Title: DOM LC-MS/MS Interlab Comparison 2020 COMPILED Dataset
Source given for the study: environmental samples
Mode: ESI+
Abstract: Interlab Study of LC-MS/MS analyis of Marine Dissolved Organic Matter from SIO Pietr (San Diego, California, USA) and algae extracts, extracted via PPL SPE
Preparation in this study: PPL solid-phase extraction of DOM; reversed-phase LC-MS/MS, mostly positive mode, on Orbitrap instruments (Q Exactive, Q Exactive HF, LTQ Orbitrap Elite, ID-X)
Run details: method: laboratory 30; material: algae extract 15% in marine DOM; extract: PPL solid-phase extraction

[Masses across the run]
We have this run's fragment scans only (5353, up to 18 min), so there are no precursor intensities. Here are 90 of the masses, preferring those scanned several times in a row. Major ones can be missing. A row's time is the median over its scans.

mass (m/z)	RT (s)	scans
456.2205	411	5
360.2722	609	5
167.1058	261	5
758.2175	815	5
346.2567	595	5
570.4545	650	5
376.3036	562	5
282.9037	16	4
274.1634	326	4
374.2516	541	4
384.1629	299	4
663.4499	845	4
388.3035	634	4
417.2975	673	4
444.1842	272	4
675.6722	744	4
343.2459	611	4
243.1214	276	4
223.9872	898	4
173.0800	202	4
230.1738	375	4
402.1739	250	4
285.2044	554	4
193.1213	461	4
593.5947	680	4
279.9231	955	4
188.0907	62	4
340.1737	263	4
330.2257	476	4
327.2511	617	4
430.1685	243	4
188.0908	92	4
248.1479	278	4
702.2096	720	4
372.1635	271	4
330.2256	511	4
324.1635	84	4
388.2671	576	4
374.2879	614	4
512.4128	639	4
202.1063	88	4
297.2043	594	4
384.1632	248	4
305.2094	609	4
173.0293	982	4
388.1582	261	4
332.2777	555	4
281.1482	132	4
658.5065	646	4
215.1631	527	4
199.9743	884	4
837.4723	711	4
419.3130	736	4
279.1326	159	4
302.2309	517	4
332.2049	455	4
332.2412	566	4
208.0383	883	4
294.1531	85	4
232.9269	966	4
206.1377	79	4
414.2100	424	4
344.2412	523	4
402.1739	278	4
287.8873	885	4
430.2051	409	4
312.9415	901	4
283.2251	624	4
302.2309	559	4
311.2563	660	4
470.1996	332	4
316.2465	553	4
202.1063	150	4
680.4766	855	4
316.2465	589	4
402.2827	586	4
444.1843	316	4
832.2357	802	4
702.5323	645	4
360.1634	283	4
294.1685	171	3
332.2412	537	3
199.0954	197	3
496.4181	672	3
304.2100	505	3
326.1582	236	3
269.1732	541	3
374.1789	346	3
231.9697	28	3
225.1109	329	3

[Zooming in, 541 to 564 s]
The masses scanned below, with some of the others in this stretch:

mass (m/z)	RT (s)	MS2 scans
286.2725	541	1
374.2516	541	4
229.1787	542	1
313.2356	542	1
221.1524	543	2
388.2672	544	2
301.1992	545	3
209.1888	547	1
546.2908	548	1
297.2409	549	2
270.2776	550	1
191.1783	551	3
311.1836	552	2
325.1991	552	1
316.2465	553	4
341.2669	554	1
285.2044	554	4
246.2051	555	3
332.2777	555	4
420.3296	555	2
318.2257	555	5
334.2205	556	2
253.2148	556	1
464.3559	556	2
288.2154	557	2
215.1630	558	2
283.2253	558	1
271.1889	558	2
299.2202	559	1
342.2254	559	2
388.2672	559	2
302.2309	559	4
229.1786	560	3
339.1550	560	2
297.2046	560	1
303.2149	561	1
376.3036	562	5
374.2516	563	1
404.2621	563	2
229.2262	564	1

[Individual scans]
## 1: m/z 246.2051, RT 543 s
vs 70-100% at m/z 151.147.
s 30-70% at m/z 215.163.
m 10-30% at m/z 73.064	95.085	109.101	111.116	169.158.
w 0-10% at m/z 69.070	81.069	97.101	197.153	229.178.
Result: Composition C13H28NO3+; not identified further.
Fragment ions:
69.070 = C5H9+
73.064 = C4H9O+
81.069 = C6H9+
95.085 = C7H11+
109.101 = C8H13+
111.116 = C8H15+
151.147 = C11H19+
169.158 = C11H21O+ (C2H7NO2 lost)
215.163 = C12H23O3+ (CH5N lost)
229.178 = C13H25O3+ (NH3 lost)

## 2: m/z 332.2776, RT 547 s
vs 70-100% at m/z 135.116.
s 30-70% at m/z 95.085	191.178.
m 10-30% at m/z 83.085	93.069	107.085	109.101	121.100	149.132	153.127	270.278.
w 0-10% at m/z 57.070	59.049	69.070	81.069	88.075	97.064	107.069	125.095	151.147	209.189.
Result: C18H38NO4+; most likely C18H34O4 as [M+NH4]+. No structure assigned.
Fragment ions:
57.070 = C4H9+
59.049 = C3H7O+
69.070 = C5H9+
83.085 = C6H11+
93.069 = C7H9+
95.085 = C7H11+
97.064 = C6H9O+
107.069 = C4H11O3+
107.085 = C8H11+
109.101 = C8H13+
121.100 = C9H13+
125.095 = C8H13O+
135.116 = C10H15+
149.132 = C11H17+
153.127 = C10H17O+
270.278 = C17H36NO+ (CH2O3 lost)
Ranked candidates for C18H34O4 [M+NH4]+:
29% CC(C)CC(C)(C#CC(C)(CC(C)C)OCCO)OCCO
71% something else

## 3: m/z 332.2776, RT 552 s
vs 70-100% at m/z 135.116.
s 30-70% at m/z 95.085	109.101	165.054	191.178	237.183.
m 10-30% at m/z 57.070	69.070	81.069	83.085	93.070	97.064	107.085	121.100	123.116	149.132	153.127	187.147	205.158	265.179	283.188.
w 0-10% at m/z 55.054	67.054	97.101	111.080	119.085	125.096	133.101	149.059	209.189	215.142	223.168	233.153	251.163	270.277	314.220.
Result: C18H38NO4+; most likely C18H34O4 as [M+NH4]+. No structure assigned. Class: Fatty Acyls.
Fragment ions:
55.054 = C4H7+
57.070 = C4H9+
67.054 = C5H7+
69.070 = C5H9+
81.069 = C6H9+
83.085 = C6H11+
93.070 = C7H9+
95.085 = C7H11+
97.064 = C6H9O+
97.101 = C7H13+
107.085 = C8H11+
109.101 = C8H13+
119.085 = C9H11+
121.100 = C9H13+
123.116 = C9H15+
125.096 = C8H13O+
135.116 = C10H15+
149.132 = C11H17+
153.127 = C10H17O+
237.183 = C15H25O2+
270.277 = C17H36NO+ (CH2O3 lost)

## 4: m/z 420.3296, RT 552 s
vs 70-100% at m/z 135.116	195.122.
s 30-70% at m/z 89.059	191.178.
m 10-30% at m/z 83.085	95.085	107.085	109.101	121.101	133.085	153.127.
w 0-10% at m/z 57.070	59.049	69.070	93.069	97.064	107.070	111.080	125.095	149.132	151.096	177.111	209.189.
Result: C22H46NO6+; most likely C22H42O6 as [M+NH4]+. No structure assigned.
Fragment ions:
57.070 = C4H9+
69.070 = C5H9+
83.085 = C6H11+
93.069 = C7H9+
95.085 = C7H11+
97.064 = C6H9O+
107.070 = C4H11O3+
107.085 = C8H11+
109.101 = C8H13+
121.101 = C9H13+
125.095 = C8H13O+
135.116 = C10H15+
149.132 = C11H17+
151.096 = C6H15O4+
153.127 = C10H17O+
191.178 = C14H23+
195.122 = C8H19O5+
209.189 = C14H25O+

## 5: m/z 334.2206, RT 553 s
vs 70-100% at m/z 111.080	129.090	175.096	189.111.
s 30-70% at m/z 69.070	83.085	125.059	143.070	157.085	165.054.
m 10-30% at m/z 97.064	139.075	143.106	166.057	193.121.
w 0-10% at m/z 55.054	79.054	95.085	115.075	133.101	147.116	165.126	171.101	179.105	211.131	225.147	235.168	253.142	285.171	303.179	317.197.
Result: C16H32NO6+; most likely C16H28O6 as [M+NH4]+. No structure assigned.
Fragment ions:
55.054 = C4H7+
69.070 = C5H9+
83.085 = C6H11+
97.064 = C6H9O+
111.080 = C7H11O+
115.075 = C6H11O2+
125.059 = C7H9O2+
129.090 = C7H13O2+
133.101 = C10H13+
139.075 = C8H11O2+
143.070 = C7H11O3+
143.106 = C8H15O2+
147.116 = C11H15+
157.085 = C8H13O3+
165.054 = C9H9O3+
165.126 = C11H17O+
175.096 = C8H15O4+
179.105 = C11H15O2+
189.111 = C9H17O4+
225.147 = C13H21O3+
303.179 = C15H27O6+ (CH5N lost)

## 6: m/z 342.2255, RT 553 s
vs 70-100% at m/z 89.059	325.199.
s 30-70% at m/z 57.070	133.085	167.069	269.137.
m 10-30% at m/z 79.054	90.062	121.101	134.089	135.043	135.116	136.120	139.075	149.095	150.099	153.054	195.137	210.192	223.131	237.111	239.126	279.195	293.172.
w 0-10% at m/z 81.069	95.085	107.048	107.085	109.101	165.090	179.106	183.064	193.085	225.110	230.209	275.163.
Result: Composition C18H32NO5+; not identified further.
Fragment ions:
57.070 = C4H9+
79.054 = C6H7+
81.069 = C6H9+
95.085 = C7H11+
107.048 = C7H7O+
107.085 = C8H11+
109.101 = C8H13+
121.101 = C9H13+
135.043 = C8H7O2+
135.116 = C10H15+
139.075 = C8H11O2+
149.095 = C10H13O+
153.054 = C8H9O3+
165.090 = C10H13O2+
167.069 = C9H11O3+
179.106 = C11H15O2+
183.064 = C9H11O4+
195.137 = C12H19O2+
223.131 = C13H19O3+
225.110 = C12H17O4+
230.209 = C13H28NO2+
239.126 = C13H19O4+
269.137 = C14H21O5+ (C4H11N lost)
275.163 = C17H23O3+
279.195 = C17H27O3+ (CH5NO2 lost)
293.172 = C17H25O4+
325.199 = C18H29O5+ (NH3 lost)

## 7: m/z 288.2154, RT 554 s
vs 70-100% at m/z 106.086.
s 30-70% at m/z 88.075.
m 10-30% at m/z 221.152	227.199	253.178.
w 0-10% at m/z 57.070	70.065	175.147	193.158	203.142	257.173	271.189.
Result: Composition C15H30NO4+; not identified further.
Fragment ions:
175.147 = C13H19+
193.158 = C13H21O+
221.152 = C14H21O2+
227.199 = C14H27O2+ (CH3NO2 lost)
253.178 = C15H25O3+ (H2O + NH3 lost)
257.173 = C14H25O4+ (CH5N lost)

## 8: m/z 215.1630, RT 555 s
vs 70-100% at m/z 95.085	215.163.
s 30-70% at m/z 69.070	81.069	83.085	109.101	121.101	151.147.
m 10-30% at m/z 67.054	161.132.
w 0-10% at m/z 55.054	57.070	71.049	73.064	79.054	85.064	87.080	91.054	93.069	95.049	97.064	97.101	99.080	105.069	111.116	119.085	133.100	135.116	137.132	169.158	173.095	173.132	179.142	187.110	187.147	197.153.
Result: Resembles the [M+H-H2O]+ spectrum of Dodecanedioic acid (O=C(O)CCCCCCCCCCC(=O)O, m/z 213.1485); the precursor differs by +H2. Ion formula C12H23O3+. Most simply two more hydrogens (a reduced form), position undetermined. The formula is firmer than the structure.
Fragment ions:
55.054 = C4H7+
57.070 = C4H9+
67.054 = C5H7+
69.070 = C5H9+
71.049 = C4H7O+
73.064 = C4H9O+
79.054 = C6H7+
81.069 = C6H9+
83.085 = C6H11+
85.064 = C5H9O+
87.080 = C5H11O+
91.054 = C7H7+
93.069 = C7H9+
95.085 = C7H11+
97.064 = C6H9O+
97.101 = C7H13+
99.080 = C6H11O+
105.069 = C8H9+
109.101 = C8H13+
111.116 = C8H15+
119.085 = C9H11+
121.101 = C9H13+
133.100 = C10H13+
135.116 = C10H15+
137.132 = C10H17+ (C2H6O3 lost)
151.147 = C11H19+ (CH2O2 + H2O lost)
161.132 = C12H17+ (3 H2O lost)
169.158 = C11H21O+ (CH2O2 lost)
215.163 = precursor

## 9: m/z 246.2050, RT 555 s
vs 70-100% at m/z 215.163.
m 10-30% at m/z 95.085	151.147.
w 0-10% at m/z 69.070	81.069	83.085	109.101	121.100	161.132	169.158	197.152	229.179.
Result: Composition C13H28NO3+; not identified further.
Fragment ions:
69.070 = C5H9+
81.069 = C6H9+
83.085 = C6H11+
95.085 = C7H11+
109.101 = C8H13+
121.100 = C9H13+
151.147 = C11H19+
161.132 = C12H17+
215.163 = C12H23O3+ (CH5N lost)
229.179 = C13H25O3+ (NH3 lost)

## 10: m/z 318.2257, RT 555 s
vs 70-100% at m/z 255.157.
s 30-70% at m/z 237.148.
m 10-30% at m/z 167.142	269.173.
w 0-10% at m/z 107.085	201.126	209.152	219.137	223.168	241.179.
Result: C16H32NO5+; most likely C16H28O5 as [M+NH4]+. No structure assigned.
Fragment ions:
107.085 = C8H11+
167.142 = C11H19O+
201.126 = C14H17O+
209.152 = C13H21O2+
219.137 = C14H19O2+
237.148 = C14H21O3+
255.157 = C14H23O4+
269.173 = C15H25O4+
Ranked candidates for C16H28O5 [M+NH4]+:
23% dimethyl 3-oxotetradecanedioate, COC(=O)CCCCCCCCCCC(=O)CC(=O)OC
77% something else

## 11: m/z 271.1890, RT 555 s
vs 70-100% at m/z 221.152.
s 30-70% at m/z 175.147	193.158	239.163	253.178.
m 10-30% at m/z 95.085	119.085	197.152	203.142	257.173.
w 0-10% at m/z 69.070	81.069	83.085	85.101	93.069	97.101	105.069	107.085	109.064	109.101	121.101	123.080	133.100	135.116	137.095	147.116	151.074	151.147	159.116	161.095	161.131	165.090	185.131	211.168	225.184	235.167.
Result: Composition C15H27O4+; not identified further.
Fragment ions:
69.070 = C5H9+
81.069 = C6H9+
83.085 = C6H11+
85.101 = C6H13+
95.085 = C7H11+
97.101 = C7H13+
105.069 = C8H9+
107.085 = C8H11+
109.101 = C8H13+
119.085 = C9H11+
121.101 = C9H13+
133.100 = C10H13+
137.095 = C9H13O+
147.116 = C11H15+
151.147 = C11H19+
159.116 = C12H15+
161.131 = C12H17+
175.147 = C13H19+
185.131 = C14H17+
193.158 = C13H21O+ (C2H6O3 lost)
197.152 = C12H21O2+ (C3H6O2 lost)
203.142 = C14H19O+
211.168 = C13H23O2+ (C2H4O2 lost)
221.152 = C14H21O2+
225.184 = C14H25O2+ (CH2O2 lost)
239.163 = C14H23O3+ (CH4O lost)
253.178 = C15H25O3+ (H2O lost)
257.173 = C14H25O4+ (CH2 lost)

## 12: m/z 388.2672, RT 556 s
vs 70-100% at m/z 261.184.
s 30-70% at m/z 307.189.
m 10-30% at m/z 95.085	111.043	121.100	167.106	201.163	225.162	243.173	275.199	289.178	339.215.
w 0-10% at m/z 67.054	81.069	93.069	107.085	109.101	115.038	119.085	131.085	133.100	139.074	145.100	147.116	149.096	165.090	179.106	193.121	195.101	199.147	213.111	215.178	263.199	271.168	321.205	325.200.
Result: C20H38NO6+; most likely C20H34O6 as [M+NH4]+. No structure assigned.
Fragment ions:
81.069 = C6H9+
93.069 = C7H9+
95.085 = C7H11+
107.085 = C8H11+
109.101 = C8H13+
111.043 = C6H7O2+
115.038 = C5H7O3+
119.085 = C9H11+
121.100 = C9H13+
133.100 = C10H13+
147.116 = C11H15+
149.096 = C10H13O+
165.090 = C10H13O2+
167.106 = C10H15O2+
179.106 = C11H15O2+
193.121 = C12H17O2+
195.101 = C11H15O3+
199.147 = C15H19+
201.163 = C15H21+
213.111 = C11H17O4+
225.162 = C17H21+
243.173 = C17H23O+
261.184 = C17H25O2+
263.199 = C17H27O2+
271.168 = C18H23O2+
275.199 = C18H27O2+
289.178 = C18H25O3+
307.189 = C18H27O4+
321.205 = C19H29O4+
339.215 = C19H31O5+

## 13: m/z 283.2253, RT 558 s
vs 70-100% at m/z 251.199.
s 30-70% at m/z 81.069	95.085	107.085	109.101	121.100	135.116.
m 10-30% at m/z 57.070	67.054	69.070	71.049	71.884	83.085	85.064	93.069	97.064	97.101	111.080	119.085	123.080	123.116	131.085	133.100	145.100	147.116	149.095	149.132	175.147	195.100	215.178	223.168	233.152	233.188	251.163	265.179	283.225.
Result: Composition C17H31O3+; not identified further.
Fragment ions:
57.070 = C4H9+
67.054 = C5H7+
69.070 = C5H9+
71.049 = C4H7O+
81.069 = C6H9+
83.085 = C6H11+
85.064 = C5H9O+
93.069 = C7H9+
95.085 = C7H11+
97.064 = C6H9O+
97.101 = C7H13+
107.085 = C8H11+
109.101 = C8H13+
111.080 = C7H11O+
119.085 = C9H11+
121.100 = C9H13+
123.080 = C8H11O+
123.116 = C9H15+
131.085 = C10H11+
133.100 = C10H13+
135.116 = C10H15+
145.100 = C11H13+
147.116 = C11H15+
149.095 = C10H13O+
149.132 = C11H17+
215.178 = C16H23+
223.168 = C14H23O2+ (C3H8O lost)
233.188 = C16H25O+
251.199 = C16H27O2+ (CH4O lost)
283.225 = precursor

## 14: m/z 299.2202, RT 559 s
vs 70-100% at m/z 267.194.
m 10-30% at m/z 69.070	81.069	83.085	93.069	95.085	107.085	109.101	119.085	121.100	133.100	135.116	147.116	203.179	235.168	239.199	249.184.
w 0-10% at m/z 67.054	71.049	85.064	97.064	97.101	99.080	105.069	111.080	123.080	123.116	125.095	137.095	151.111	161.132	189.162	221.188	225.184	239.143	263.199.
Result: Composition C17H31O4+; not identified further.
Fragment ions:
67.054 = C5H7+
69.070 = C5H9+
71.049 = C4H7O+
81.069 = C6H9+
83.085 = C6H11+
85.064 = C5H9O+
93.069 = C7H9+
95.085 = C7H11+
97.064 = C6H9O+
97.101 = C7H13+
99.080 = C6H11O+
105.069 = C8H9+
107.085 = C8H11+
109.101 = C8H13+
111.080 = C7H11O+
119.085 = C9H11+
121.100 = C9H13+
123.080 = C8H11O+
123.116 = C9H15+
125.095 = C8H13O+
133.100 = C10H13+
135.116 = C10H15+
137.095 = C9H13O+
147.116 = C11H15+
151.111 = C10H15O+
161.132 = C12H17+
189.162 = C14H21+
203.179 = C15H23+
221.188 = C15H25O+ (C2H6O3 lost)
225.184 = C14H25O2+ (C3H6O2 lost)
235.168 = C15H23O2+
239.199 = C15H27O2+ (C2H4O2 lost)
249.184 = C16H25O2+
263.199 = C17H27O2+ (2 H2O lost)
267.194 = C16H27O3+ (CH4O lost)

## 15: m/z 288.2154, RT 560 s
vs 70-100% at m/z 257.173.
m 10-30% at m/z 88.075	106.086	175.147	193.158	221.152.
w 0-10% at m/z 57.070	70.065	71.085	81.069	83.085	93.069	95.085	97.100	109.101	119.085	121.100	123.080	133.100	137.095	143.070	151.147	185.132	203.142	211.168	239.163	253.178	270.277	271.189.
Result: Composition C15H30NO4+; not identified further.
Fragment ions:
57.070 = C4H9+
95.085 = C7H11+
109.101 = C8H13+
119.085 = C9H11+
137.095 = C9H13O+
143.070 = C7H11O3+
175.147 = C13H19+
185.132 = C14H17+
193.158 = C13H21O+
203.142 = C14H19O+
221.152 = C14H21O2+
239.163 = C14H23O3+
253.178 = C15H25O3+ (H2O + NH3 lost)
257.173 = C14H25O4+ (CH5N lost)
271.189 = C15H27O4+ (NH3 lost)

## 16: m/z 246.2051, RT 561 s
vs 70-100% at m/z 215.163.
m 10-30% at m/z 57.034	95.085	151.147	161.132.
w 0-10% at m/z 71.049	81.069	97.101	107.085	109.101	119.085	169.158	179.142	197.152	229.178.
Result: Composition C13H28NO3+; not identified further.
Fragment ions:
57.034 = C3H5O+
71.049 = C4H7O+
81.069 = C6H9+
95.085 = C7H11+
97.101 = C7H13+
107.085 = C8H11+
109.101 = C8H13+
151.147 = C11H19+
161.132 = C12H17+
169.158 = C11H21O+ (C2H7NO2 lost)
179.142 = C12H19O+
197.152 = C12H21O2+
215.163 = C12H23O3+ (CH5N lost)
229.178 = C13H25O3+ (NH3 lost)

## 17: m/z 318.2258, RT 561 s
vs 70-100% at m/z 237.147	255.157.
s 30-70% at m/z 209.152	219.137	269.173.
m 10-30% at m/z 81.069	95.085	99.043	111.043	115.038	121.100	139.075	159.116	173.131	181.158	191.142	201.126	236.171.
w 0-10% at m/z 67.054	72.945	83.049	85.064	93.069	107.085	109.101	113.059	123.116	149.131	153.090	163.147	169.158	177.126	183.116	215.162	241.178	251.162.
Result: C16H32NO5+; most likely C16H28O5 as [M+NH4]+. No structure assigned.
Fragment ions:
67.054 = C5H7+
81.069 = C6H9+
83.049 = C5H7O+
85.064 = C5H9O+
93.069 = C7H9+
95.085 = C7H11+
99.043 = C5H7O2+
107.085 = C8H11+
109.101 = C8H13+
111.043 = C6H7O2+
113.059 = C6H9O2+
115.038 = C5H7O3+
121.100 = C9H13+
123.116 = C9H15+
139.075 = C8H11O2+
149.131 = C11H17+
153.090 = C9H13O2+
159.116 = C12H15+
163.147 = C12H19+
169.158 = C11H21O+
173.131 = C13H17+
181.158 = C12H21O+
191.142 = C13H19O+
201.126 = C14H17O+
209.152 = C13H21O2+
215.162 = C12H23O3+
219.137 = C14H19O2+
237.147 = C14H21O3+
241.178 = C14H25O3+ (C2H7NO2 lost)
251.162 = C15H23O3+
255.157 = C14H23O4+
269.173 = C15H25O4+

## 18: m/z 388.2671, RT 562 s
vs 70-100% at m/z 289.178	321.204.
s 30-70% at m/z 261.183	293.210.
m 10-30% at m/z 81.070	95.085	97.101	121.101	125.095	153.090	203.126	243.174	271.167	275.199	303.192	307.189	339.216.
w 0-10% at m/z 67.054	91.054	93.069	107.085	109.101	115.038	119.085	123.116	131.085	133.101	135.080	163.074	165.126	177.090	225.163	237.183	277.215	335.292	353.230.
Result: C20H38NO6+; most likely C20H34O6 as [M+NH4]+. No structure assigned.
Fragment ions:
67.054 = C5H7+
81.070 = C6H9+
93.069 = C7H9+
95.085 = C7H11+
97.101 = C7H13+
107.085 = C8H11+
109.101 = C8H13+
115.038 = C5H7O3+
119.085 = C9H11+
121.101 = C9H13+
123.116 = C9H15+
125.095 = C8H13O+
131.085 = C10H11+
133.101 = C10H13+
135.080 = C9H11O+
153.090 = C9H13O2+
163.074 = C10H11O2+
165.126 = C11H17O+
203.126 = C10H19O4+
225.163 = C17H21+
261.183 = C17H25O2+
271.167 = C18H23O2+
275.199 = C18H27O2+
277.215 = C18H29O2+
289.178 = C18H25O3+
293.210 = C18H29O3+
307.189 = C18H27O4+
321.204 = C19H29O4+
339.216 = C19H31O5+
353.230 = C20H33O5+ (H2O + NH3 lost)

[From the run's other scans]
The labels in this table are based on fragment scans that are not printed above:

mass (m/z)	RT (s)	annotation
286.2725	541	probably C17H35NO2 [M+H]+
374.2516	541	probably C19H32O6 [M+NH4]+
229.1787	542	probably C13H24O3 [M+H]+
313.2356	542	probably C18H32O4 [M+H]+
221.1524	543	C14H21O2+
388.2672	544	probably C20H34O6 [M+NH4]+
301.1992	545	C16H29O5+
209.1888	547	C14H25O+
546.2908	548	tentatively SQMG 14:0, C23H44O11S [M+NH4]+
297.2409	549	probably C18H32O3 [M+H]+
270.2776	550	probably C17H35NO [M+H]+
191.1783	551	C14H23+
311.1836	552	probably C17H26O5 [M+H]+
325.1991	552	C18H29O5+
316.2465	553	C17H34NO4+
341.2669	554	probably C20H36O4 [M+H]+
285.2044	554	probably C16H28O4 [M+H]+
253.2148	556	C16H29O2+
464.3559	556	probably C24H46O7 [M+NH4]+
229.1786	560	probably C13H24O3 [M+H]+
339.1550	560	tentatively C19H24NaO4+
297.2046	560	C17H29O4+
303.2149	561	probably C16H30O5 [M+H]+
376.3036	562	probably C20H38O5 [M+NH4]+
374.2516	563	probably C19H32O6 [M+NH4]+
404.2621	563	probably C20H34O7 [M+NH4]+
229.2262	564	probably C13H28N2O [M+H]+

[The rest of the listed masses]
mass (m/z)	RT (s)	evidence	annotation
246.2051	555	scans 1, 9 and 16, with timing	probably [M+NH4]+ of the molecule that gives 229.1786 (C13H24O3)
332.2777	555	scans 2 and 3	probably C18H34O4 [M+NH4]+
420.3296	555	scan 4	probably C22H42O6 [M+NH4]+
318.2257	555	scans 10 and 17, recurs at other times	probably C16H28O5 [M+NH4]+ (perhaps background, or a peak's tail)
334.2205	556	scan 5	probably C16H28O6 [M+NH4]+
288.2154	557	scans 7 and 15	C15H30NO4+
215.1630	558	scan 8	C12H23O3+
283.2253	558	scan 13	C17H31O3+
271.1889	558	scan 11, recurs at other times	C15H27O4+ (perhaps background, or a peak's tail)
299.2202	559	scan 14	C17H31O4+
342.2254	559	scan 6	C18H32NO5+
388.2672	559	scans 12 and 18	probably C20H34O6 [M+NH4]+
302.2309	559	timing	probably [M+NH4]+ of the molecule that gives 285.2044 (C16H28O4)

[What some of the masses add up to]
- At 554 s, 2 masses probably come from one molecule, C16H28O4: 285.2044 [M+H]+ and 302.2309 [M+NH4]+.
- At 560 s, 2 masses probably come from one molecule, C13H24O3: 229.1786 [M+H]+ and 246.2051 [M+NH4]+.